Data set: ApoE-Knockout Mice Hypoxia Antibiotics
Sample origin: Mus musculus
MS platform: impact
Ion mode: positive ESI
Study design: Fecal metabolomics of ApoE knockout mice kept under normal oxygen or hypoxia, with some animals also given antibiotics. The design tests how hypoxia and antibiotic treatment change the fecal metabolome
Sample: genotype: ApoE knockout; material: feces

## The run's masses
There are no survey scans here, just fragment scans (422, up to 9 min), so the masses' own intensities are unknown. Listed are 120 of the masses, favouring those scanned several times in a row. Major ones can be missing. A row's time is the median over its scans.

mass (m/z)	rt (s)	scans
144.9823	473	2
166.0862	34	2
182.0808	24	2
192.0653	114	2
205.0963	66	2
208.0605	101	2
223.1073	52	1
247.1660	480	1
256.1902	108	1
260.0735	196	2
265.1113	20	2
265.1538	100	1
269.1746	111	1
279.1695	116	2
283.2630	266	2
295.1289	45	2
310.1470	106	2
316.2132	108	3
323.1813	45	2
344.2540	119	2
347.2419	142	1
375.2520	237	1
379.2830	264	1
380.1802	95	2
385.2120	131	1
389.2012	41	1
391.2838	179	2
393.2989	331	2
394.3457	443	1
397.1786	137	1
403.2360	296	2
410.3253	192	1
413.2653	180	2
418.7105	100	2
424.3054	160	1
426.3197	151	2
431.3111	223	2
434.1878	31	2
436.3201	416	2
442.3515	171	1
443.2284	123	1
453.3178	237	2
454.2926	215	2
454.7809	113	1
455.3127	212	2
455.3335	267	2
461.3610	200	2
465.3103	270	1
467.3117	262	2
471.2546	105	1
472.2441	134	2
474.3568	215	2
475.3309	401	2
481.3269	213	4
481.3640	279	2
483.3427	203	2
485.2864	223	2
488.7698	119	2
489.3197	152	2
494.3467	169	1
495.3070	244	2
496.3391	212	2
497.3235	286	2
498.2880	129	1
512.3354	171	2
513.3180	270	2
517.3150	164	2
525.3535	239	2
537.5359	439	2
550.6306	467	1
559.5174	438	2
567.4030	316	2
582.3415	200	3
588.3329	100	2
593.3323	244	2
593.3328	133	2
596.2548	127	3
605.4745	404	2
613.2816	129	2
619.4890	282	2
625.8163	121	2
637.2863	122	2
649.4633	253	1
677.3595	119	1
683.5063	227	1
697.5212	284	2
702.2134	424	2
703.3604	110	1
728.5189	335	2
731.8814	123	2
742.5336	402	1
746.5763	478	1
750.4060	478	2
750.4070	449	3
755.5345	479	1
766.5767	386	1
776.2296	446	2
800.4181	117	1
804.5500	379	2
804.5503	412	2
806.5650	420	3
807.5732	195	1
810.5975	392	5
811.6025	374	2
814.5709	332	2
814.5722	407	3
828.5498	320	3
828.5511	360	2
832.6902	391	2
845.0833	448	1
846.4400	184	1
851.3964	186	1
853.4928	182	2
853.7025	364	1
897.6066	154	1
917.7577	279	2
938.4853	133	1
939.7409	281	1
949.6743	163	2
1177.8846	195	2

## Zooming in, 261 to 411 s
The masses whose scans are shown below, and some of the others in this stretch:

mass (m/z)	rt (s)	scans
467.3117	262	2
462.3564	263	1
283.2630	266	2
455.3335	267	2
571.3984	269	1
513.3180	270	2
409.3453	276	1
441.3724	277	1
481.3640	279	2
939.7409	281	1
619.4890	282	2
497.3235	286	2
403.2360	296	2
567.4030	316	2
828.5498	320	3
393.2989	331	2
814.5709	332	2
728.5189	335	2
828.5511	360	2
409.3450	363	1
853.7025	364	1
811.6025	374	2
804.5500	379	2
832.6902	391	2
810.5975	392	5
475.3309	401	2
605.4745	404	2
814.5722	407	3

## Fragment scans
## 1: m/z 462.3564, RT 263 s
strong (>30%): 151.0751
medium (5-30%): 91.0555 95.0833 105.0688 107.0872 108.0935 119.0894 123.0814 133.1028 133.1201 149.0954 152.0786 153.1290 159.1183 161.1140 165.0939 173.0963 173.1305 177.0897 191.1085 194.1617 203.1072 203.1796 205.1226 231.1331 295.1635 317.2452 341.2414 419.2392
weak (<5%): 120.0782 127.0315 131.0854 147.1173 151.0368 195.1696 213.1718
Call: Composition C28H48NO4+; not identified further. Confidence 0.92.
Peak assignments:
  105.0688 C8H9+
  131.0854 C10H11+
  149.0954 C10H13O+
  151.0751 C9H11O2+
  173.0963 C12H13O+
  177.0897 C11H13O2+
  317.2452 C21H33O2+

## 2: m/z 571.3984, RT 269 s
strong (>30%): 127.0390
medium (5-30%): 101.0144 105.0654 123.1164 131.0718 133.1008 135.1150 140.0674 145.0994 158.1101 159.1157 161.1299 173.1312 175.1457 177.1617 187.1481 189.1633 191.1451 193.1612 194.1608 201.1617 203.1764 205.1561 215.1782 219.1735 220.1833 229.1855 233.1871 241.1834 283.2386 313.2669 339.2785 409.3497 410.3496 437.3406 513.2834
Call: Ion formula probably C35H55O6+. Much of the strong signal is not assigned to this ion.

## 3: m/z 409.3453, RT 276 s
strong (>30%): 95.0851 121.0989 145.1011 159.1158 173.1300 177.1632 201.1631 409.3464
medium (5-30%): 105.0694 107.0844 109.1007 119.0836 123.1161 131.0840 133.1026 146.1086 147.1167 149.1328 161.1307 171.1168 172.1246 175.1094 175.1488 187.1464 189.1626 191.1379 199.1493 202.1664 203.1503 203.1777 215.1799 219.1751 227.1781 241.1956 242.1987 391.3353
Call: Composition C29H45O+; not identified further. Confidence 1.00.
Peak assignments:
  95.0851 C7H11+
  105.0694 C8H9+
  107.0844 C8H11+
  109.1007 C8H13+
  123.1161 C9H15+
  145.1011 C11H13+
  146.1086 C11H14+•
  147.1167 C11H15+
  159.1158 C12H15+
  171.1168 C13H15+
  172.1246 C13H16+•
  177.1632 C13H21+
  187.1464 C14H19+
  189.1626 C14H21+
  201.1631 C15H21+
  203.1777 C15H23+
  227.1781 C17H23+
  391.3353 C29H43+
  409.3464 C29H45O+ precursor

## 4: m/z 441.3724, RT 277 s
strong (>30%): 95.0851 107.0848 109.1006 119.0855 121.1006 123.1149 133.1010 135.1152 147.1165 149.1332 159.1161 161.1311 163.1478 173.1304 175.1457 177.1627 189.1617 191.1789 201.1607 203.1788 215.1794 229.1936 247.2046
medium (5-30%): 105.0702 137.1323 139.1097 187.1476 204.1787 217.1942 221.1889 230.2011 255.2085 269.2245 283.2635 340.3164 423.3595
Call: Composition C30H49O2+; not identified further. Confidence 1.00. Likely class: Prenol lipids.
Peak assignments:
  95.0851 C7H11+
  105.0702 C8H9+
  107.0848 C8H11+
  109.1006 C8H13+
  119.0855 C9H11+
  121.1006 C9H13+
  133.1010 C10H13+
  137.1323 C10H17+
  147.1165 C11H15+
  159.1161 C12H15+
  161.1311 C12H17+
  163.1478 C12H19+
  177.1627 C13H21+
  187.1476 C14H19+
  191.1789 C14H23+
  203.1788 C15H23+
  215.1794 C16H23+
  217.1942 C16H25+
  221.1889 C15H25O+
  229.1936 C17H25+
  230.2011 C17H26+•
  247.2046 C17H27O+
  269.2245 C20H29+
  423.3595 C30H47O+

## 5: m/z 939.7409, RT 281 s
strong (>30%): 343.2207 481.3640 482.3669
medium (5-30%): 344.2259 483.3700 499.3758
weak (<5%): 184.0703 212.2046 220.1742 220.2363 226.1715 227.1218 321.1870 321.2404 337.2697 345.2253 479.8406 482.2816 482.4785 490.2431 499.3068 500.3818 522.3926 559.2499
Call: Composition C60H100NaO6+; not identified further. Another ion of the same compound would help confirm this. Confidence 0.95.
Peak assignments:
  481.3640 C30H50NaO3+
  499.3758 C32H51O4+

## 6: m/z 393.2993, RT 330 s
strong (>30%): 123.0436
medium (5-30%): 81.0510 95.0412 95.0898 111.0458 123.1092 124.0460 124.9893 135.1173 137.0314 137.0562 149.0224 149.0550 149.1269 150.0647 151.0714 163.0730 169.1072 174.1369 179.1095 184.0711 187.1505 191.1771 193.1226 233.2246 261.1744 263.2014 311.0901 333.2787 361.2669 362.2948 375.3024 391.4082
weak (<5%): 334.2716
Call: C24H41O4+; most likely C24H40O4 as [M+H]+. No structure assigned.

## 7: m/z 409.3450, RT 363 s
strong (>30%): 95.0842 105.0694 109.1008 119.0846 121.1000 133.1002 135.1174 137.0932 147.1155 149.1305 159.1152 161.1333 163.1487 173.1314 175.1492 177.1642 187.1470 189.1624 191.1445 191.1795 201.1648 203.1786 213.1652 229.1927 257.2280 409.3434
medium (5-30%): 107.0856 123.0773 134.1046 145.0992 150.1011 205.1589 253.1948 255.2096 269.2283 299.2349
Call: Ion formula probably C29H45O+. This scan alone may not settle the call. Confidence 0.74.
Peak assignments:
  95.0842 C7H11+
  105.0694 C8H9+
  107.0856 C8H11+
  109.1008 C8H13+
  119.0846 C9H11+
  121.1000 C9H13+
  133.1002 C10H13+
  147.1155 C11H15+
  159.1152 C12H15+
  173.1314 C13H17+
  187.1470 C14H19+
  189.1624 C14H21+
  191.1795 C14H23+
  203.1786 C15H23+
  253.1948 C19H25+
  255.2096 C19H27+
  299.2349 C21H31O+
  409.3434 C29H45O+ precursor

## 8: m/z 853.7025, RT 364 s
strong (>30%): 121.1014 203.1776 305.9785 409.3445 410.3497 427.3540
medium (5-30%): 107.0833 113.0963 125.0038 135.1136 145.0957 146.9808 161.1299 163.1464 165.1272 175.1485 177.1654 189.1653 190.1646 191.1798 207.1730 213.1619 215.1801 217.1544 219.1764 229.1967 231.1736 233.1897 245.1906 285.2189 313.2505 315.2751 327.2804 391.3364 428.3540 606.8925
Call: Ion formula probably C58H93O4+. This scan alone may not settle the call.

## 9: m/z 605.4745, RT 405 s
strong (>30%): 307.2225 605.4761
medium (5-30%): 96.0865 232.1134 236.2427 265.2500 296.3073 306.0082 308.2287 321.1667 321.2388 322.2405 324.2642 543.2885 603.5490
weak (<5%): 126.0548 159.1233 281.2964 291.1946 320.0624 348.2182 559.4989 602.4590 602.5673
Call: By mass alone: 159.1233 C6H15N4O+, 126.0548 C6H8NO2+.

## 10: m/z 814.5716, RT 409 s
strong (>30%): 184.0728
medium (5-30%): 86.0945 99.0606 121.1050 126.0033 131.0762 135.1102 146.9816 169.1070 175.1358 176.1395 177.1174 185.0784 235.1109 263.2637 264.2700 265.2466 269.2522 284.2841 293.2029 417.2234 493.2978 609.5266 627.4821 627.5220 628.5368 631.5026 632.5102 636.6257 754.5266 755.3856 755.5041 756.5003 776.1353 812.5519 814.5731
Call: Composition C46H82NNaO7P+; not identified further. Another ion of the same compound would help confirm this. Confidence 0.95.
Peak assignments:
  146.9816 C2H5NaO4P+
  176.1395 C10H19NNa+
  235.1109 C17H15O+
  628.5368 C35H76NNaO4P+
  632.5102 C37H72NNaO3P+
  814.5731 C46H82NNaO7P+ precursor

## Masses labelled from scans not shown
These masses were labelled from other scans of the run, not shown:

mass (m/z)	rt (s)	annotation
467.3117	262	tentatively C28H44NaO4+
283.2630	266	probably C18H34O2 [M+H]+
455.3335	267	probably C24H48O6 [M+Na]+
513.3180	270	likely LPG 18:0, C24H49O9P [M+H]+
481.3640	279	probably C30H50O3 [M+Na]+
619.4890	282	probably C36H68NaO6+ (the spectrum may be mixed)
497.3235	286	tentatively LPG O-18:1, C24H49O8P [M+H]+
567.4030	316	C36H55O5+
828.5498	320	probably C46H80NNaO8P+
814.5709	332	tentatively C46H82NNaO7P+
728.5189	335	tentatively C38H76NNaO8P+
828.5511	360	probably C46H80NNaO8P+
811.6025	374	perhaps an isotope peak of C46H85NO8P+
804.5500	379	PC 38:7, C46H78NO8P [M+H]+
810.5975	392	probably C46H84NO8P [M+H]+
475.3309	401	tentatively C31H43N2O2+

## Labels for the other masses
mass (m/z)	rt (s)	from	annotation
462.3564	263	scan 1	C28H48NO4+
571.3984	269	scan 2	tentatively C35H55O6+ (the spectrum may be mixed)
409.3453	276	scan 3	C29H45O+
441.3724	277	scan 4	C30H49O2+
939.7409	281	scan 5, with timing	probably [2M+Na]+ of the molecule that gives 481.3640 (C30H50O3)
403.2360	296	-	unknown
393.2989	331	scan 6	probably C24H40O4 [M+H]+
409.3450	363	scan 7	tentatively C29H45O+
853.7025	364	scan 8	tentatively C58H93O4+
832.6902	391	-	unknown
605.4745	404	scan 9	unknown
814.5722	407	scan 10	probably C46H82NNaO7P+

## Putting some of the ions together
- At 279 s, 2 masses probably come from one molecule, C30H50O3: 481.3640 [M+Na]+ and 939.7409 [2M+Na]+.